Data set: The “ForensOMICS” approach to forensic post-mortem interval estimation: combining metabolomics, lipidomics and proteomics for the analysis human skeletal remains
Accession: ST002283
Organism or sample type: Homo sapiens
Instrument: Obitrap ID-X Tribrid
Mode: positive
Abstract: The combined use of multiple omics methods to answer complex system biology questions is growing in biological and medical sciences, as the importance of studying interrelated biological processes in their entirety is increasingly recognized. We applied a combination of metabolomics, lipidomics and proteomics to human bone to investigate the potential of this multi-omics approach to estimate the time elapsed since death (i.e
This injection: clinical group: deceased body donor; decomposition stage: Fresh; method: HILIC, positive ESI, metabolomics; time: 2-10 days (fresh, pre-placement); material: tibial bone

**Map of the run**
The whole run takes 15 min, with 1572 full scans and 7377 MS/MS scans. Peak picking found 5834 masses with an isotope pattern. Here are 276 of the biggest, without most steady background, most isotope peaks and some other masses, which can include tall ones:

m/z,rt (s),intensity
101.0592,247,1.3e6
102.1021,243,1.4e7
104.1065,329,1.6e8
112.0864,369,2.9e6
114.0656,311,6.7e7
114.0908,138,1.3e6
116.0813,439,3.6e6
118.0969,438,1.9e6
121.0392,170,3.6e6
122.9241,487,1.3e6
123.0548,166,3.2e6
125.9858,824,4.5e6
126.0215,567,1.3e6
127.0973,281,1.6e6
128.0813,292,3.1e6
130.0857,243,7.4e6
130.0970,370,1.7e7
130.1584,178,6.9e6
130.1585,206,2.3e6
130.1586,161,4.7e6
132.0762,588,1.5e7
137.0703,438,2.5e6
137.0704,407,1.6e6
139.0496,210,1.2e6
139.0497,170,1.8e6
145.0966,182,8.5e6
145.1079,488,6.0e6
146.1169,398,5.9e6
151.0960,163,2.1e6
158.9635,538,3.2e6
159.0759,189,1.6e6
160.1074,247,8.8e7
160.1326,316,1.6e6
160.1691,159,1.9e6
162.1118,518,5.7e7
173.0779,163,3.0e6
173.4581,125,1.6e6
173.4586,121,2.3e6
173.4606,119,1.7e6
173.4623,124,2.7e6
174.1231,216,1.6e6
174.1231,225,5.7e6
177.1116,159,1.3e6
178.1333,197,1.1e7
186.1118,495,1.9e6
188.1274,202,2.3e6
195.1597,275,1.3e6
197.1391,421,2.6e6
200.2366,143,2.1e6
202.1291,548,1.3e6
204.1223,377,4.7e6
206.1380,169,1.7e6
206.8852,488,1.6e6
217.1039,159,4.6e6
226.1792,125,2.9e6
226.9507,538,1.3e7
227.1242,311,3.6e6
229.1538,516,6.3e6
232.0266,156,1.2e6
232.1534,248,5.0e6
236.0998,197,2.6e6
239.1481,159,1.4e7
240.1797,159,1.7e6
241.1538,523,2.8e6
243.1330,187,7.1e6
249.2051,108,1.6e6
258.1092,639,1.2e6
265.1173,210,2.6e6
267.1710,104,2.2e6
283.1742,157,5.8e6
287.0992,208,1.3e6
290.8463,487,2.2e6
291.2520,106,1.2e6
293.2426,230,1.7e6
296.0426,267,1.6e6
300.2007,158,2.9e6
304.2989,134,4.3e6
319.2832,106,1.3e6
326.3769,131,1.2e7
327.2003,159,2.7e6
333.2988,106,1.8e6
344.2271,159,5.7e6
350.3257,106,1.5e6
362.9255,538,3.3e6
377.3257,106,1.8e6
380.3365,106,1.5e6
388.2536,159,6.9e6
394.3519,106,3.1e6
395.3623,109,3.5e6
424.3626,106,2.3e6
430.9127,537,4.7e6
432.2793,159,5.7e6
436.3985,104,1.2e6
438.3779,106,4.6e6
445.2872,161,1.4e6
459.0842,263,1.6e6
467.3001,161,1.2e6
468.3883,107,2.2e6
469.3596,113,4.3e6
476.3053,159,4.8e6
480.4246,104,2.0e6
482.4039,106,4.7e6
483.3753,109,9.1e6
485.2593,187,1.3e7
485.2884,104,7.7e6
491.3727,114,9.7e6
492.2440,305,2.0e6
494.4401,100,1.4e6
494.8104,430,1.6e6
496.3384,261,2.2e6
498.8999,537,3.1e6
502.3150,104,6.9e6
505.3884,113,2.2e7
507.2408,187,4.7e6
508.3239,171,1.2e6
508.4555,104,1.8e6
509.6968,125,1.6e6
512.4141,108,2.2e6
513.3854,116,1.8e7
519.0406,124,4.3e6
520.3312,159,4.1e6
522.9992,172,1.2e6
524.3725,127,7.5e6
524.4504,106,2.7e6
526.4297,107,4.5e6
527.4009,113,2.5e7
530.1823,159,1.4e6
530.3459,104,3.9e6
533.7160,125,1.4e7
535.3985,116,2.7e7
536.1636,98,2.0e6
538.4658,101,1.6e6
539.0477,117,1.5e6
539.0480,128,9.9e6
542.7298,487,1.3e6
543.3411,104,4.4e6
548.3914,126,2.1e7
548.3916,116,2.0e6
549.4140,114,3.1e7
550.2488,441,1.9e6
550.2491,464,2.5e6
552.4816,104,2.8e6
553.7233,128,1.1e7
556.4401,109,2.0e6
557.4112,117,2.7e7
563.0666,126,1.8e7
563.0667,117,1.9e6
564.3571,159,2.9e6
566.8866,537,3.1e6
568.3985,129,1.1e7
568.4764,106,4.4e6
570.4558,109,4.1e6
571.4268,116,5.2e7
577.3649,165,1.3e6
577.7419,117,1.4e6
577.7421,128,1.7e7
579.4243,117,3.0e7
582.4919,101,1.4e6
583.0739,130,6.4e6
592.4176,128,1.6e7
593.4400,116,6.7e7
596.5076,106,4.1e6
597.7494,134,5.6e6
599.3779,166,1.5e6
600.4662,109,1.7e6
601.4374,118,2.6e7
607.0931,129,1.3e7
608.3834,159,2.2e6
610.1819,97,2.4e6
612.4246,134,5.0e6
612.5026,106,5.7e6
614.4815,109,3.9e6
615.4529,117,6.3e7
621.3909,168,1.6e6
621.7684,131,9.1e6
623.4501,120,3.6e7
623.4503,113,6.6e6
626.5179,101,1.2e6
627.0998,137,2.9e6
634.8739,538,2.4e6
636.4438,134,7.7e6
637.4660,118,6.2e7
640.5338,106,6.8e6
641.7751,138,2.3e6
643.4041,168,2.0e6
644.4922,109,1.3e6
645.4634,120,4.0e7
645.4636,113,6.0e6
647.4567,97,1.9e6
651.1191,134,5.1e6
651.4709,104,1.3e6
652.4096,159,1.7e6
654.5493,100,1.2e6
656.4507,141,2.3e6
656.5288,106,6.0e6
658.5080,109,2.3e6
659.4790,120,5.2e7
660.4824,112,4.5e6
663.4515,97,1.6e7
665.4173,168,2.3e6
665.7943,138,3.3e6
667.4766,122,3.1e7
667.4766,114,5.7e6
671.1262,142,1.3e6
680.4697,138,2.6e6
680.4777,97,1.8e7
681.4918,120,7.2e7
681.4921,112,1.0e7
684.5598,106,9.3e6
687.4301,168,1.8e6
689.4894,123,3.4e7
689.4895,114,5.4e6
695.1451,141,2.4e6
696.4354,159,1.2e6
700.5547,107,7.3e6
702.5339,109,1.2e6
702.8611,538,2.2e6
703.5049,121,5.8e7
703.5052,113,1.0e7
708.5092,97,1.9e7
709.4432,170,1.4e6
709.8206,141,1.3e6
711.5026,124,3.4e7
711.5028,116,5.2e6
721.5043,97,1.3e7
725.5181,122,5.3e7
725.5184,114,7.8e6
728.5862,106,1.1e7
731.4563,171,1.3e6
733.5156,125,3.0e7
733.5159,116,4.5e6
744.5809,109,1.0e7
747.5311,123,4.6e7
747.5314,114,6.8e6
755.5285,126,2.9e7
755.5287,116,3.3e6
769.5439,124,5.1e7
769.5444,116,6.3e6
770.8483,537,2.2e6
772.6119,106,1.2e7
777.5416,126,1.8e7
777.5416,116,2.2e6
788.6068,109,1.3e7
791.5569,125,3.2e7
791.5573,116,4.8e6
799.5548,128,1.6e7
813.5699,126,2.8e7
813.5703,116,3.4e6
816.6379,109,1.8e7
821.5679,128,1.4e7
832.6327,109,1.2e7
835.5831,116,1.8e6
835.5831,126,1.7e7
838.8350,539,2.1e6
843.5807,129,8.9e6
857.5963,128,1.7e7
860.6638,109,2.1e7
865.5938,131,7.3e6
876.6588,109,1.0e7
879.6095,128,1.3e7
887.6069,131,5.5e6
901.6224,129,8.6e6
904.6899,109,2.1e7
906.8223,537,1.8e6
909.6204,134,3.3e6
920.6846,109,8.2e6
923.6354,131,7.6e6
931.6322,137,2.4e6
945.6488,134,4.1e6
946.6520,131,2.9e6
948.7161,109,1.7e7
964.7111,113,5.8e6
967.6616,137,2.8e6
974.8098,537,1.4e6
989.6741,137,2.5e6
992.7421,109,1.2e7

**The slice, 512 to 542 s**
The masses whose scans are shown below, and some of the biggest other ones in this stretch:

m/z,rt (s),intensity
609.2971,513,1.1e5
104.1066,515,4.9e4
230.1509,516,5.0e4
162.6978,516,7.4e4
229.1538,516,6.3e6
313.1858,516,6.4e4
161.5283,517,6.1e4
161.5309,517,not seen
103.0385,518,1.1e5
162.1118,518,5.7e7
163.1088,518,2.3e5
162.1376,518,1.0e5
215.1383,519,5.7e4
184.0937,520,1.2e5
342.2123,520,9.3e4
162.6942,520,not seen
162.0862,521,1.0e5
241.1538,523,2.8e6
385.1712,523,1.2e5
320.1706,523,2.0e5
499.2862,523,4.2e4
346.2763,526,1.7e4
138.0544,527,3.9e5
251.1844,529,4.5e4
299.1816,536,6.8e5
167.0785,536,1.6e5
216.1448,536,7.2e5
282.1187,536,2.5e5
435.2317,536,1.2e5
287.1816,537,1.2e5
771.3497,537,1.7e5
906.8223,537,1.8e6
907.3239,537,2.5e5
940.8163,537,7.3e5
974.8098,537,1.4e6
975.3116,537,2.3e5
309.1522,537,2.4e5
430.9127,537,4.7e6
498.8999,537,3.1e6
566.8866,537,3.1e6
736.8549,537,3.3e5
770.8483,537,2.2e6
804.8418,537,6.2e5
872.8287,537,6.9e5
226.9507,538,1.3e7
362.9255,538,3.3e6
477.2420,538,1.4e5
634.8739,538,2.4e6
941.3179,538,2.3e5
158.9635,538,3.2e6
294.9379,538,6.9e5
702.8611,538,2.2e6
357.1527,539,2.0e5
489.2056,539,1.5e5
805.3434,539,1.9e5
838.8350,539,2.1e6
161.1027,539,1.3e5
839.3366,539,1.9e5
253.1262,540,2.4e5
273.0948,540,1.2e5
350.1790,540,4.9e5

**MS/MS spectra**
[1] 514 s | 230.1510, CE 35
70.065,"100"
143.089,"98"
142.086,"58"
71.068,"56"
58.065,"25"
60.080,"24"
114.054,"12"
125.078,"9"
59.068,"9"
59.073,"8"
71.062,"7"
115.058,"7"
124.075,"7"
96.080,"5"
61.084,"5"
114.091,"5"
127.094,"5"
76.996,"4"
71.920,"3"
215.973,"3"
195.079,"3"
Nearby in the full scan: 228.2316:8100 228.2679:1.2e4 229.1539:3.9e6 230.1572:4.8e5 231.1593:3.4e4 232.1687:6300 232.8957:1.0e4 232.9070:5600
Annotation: Unknown. The spectrum may be mixed.

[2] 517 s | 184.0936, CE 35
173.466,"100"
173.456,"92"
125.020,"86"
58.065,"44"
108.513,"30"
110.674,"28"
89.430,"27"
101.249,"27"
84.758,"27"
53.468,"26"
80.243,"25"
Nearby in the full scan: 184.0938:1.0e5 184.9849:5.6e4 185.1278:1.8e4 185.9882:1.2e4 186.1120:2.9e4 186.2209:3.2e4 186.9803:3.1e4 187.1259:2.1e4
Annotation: Tentative composition C7H15NNaO3+. This scan alone may not settle the call. Much of the strong signal is not assigned to this ion.

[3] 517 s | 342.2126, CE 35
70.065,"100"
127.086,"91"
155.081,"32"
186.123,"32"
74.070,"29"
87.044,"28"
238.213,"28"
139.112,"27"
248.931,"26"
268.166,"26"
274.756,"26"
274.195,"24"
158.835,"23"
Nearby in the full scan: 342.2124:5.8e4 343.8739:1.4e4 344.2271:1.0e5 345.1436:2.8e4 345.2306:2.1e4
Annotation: Fragment formulas: 186.123 C8H16N3O2+, 155.081 C7H11N2O2+, 127.086 C6H11N2O+, 70.065 C4H8N+. Tentative composition C15H28N5O4+.

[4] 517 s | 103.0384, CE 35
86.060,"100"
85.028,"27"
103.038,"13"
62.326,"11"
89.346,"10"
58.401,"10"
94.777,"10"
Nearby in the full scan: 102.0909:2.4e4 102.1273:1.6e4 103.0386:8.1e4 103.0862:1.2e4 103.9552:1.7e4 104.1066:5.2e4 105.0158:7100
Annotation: The ion is C4H7O3+. This scan alone may not settle the call. Much of the strong signal is not assigned to this ion.

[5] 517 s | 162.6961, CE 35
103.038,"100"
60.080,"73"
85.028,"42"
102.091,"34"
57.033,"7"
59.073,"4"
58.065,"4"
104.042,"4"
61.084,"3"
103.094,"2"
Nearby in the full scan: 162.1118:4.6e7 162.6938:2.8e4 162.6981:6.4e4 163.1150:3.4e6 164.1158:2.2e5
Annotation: Unassigned. The spectrum may be mixed.

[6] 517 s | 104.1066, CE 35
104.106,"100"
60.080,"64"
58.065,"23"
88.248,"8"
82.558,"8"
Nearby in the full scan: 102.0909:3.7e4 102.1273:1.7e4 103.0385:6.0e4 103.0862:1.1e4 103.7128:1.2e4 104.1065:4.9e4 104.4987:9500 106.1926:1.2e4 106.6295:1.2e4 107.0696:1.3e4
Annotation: Fragments: 60.080 C3H10N+, 58.065 C3H8N+. Tentatively Choline, C[N+](C)(C)CCO (C5H14NO, [M]+).
Candidates for C5H14NO [M]+, with the chance of each: Choline, C[N+](C)(C)CCO: 0.58 | none of these: 0.42

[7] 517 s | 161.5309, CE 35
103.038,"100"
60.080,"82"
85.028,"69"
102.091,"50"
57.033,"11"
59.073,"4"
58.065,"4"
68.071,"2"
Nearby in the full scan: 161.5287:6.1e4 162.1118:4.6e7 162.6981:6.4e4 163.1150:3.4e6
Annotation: No annotation. The spectrum may be mixed.

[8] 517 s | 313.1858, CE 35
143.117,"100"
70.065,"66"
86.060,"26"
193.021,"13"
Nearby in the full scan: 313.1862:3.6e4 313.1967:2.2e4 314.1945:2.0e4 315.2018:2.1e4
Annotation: Tentative composition C14H25N4O4+.

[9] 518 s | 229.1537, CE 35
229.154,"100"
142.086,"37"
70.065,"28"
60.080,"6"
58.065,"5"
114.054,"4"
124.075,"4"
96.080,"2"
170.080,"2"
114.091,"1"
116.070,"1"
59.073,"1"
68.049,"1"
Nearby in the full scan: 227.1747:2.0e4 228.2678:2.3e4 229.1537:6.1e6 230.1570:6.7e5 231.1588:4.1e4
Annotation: [M]+ of C11H21N2O3, probably Tmap, CC(C(=O)N1CCCC1C(=O)[O-])[N+](C)(C)C.
Candidates for C11H20N2O3 [M]+, with the chance of each: Tmap, CC(C(=O)N1CCCC1C(=O)[O-])[N+](C)(C)C: 0.70 | none of these: 0.30

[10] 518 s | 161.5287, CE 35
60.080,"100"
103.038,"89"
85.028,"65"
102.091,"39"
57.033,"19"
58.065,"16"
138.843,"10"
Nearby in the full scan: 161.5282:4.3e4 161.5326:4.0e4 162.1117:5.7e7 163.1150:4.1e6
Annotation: Unknown. The spectrum may be mixed.

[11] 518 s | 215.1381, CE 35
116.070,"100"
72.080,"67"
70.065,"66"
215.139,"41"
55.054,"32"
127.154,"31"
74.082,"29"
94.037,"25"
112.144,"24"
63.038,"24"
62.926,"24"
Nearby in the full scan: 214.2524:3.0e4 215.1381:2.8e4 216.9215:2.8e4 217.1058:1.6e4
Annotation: Fragment formulas: 116.070 C5H10NO2+, 72.080 C4H10N+, 70.065 C4H8N+. Likely Valylproline, CC(C)C(N)C(=O)N1CCCC1C(=O)O or a close isomer (C10H18N2O3, [M+H]+). Class: Carboxylic acids and derivatives.

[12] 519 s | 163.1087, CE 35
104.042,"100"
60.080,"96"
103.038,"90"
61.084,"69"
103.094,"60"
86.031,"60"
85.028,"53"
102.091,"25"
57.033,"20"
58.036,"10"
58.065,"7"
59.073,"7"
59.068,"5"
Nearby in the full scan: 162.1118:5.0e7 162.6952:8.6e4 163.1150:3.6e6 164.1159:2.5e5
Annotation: Unknown. The spectrum may be mixed.

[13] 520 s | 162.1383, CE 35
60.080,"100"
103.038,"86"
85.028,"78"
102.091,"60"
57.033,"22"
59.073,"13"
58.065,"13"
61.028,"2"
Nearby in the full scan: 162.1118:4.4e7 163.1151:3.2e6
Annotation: Unassigned. The spectrum may be mixed.

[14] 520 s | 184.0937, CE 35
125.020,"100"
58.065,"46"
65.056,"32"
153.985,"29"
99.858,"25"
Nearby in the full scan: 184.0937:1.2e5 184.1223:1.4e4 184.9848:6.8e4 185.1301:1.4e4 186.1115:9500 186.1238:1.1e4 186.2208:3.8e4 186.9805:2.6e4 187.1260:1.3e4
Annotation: Tentative composition C7H15NNaO3+. This scan alone may not settle the call.

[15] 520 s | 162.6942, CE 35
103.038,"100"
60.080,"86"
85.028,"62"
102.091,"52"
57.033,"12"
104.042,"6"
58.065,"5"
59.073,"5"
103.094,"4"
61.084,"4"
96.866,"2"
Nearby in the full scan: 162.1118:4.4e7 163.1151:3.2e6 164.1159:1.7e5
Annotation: No confident match or formula.

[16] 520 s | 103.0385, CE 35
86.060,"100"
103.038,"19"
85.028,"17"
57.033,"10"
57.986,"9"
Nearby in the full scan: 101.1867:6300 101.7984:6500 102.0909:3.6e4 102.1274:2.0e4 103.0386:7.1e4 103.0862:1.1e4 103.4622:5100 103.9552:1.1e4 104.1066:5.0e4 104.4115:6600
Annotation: Fragments: 85.028 C4H5O2+, 57.033 C3H5O+. The ion is C4H7O3+. Possibly formed in the source. Much of the strong signal is not assigned to this ion.

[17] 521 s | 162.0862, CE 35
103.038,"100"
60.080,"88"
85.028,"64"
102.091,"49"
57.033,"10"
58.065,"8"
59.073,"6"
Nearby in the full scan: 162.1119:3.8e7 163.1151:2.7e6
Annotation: No annotation. The spectrum may be mixed.

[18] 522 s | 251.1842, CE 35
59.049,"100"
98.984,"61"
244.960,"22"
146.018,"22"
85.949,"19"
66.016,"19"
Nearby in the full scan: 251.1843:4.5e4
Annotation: The ion is C12H27O5+. This scan alone may not settle the call. Much of the strong signal is not assigned to this ion.

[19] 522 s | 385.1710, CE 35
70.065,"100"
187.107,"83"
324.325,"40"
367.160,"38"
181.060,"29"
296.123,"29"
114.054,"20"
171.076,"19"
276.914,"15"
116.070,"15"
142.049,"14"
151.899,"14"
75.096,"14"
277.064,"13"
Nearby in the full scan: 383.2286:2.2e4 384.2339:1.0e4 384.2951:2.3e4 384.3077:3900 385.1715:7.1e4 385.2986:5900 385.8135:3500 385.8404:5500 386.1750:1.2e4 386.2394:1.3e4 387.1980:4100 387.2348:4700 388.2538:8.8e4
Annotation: Mass differences fit H2O to 367.160.

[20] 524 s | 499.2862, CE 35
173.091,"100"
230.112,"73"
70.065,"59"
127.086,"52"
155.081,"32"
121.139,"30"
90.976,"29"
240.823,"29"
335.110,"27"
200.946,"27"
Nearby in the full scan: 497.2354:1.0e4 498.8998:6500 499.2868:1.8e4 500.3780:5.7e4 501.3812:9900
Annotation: Tentative composition C22H39N6O7+. This scan alone may not settle the call.
Candidates for C22H38N6O7 [M+H]+, with the chance of each: CC(NC(=O)C(NC(=O)CNC(=O)C(N)C(C)C)C(C)C)C(=O)N1CCCC1C(=O)NCC(=O)O: 0.21 | none of these: 0.79

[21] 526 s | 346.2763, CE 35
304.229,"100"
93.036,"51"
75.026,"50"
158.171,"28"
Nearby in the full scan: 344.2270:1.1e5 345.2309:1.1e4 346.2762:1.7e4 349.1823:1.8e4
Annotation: Tentative composition C19H40NO2S+.

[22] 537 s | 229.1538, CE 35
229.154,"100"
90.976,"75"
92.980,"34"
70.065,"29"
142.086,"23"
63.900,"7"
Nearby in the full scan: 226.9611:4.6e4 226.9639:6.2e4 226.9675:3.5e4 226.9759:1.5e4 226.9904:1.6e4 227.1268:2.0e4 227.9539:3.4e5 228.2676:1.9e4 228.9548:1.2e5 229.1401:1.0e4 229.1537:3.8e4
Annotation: Tentative composition C11H21N2O3+. This scan alone may not settle the call. The spectrum may be mixed.

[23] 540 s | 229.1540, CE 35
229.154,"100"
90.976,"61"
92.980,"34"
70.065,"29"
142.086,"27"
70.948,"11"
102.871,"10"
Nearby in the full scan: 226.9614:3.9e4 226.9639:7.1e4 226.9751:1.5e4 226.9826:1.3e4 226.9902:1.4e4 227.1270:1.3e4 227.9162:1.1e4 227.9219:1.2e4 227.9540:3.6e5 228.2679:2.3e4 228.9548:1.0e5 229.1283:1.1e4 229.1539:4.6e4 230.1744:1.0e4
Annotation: Tentative composition C11H21N2O3+. This scan alone may not settle the call. The spectrum may be mixed.

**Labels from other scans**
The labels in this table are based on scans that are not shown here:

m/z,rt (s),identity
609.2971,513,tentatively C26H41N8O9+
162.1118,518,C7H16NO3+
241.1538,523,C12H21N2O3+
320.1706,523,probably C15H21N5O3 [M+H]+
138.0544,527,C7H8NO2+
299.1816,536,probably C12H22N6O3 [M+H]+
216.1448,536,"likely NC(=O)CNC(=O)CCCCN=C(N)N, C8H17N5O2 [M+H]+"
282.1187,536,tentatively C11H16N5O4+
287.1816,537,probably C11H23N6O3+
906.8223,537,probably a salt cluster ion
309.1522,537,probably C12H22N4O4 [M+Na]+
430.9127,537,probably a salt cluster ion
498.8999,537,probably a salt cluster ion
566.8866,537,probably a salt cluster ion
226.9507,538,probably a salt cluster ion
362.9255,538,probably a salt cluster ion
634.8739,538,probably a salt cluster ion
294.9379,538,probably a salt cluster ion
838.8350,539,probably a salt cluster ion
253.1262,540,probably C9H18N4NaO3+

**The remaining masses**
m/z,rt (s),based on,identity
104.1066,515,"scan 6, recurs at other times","tentatively Choline, C5H14NO [M]+ (perhaps background, or a peak's tail)"
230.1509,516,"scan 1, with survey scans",probably an isotope peak of 229.1538
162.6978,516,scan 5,unknown
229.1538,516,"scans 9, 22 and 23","likely Tmap, C11H21N2O3 [M]+"
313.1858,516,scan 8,tentatively C14H25N4O4+
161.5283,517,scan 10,unknown
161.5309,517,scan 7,unknown
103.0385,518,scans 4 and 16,probably C4H7O3+ (the spectrum may be mixed)
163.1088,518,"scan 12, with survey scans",probably an isotope peak of 162.1118
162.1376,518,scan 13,unknown
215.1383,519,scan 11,"likely Valylproline or an isomer, C10H18N2O3 [M+H]+"
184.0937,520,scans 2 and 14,tentatively C7H15NNaO3+ (the spectrum may be mixed)
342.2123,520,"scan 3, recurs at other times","tentatively C15H28N5O4+ (perhaps background, or a peak's tail)"
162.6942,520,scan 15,unknown
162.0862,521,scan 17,unknown
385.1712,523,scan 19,unknown
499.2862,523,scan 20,tentatively C22H39N6O7+
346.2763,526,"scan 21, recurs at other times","tentatively C19H40NO2S+ (perhaps background, or a peak's tail)"
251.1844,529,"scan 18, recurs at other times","probably C12H27O5+ (the spectrum may be mixed) (perhaps background, or a peak's tail)"
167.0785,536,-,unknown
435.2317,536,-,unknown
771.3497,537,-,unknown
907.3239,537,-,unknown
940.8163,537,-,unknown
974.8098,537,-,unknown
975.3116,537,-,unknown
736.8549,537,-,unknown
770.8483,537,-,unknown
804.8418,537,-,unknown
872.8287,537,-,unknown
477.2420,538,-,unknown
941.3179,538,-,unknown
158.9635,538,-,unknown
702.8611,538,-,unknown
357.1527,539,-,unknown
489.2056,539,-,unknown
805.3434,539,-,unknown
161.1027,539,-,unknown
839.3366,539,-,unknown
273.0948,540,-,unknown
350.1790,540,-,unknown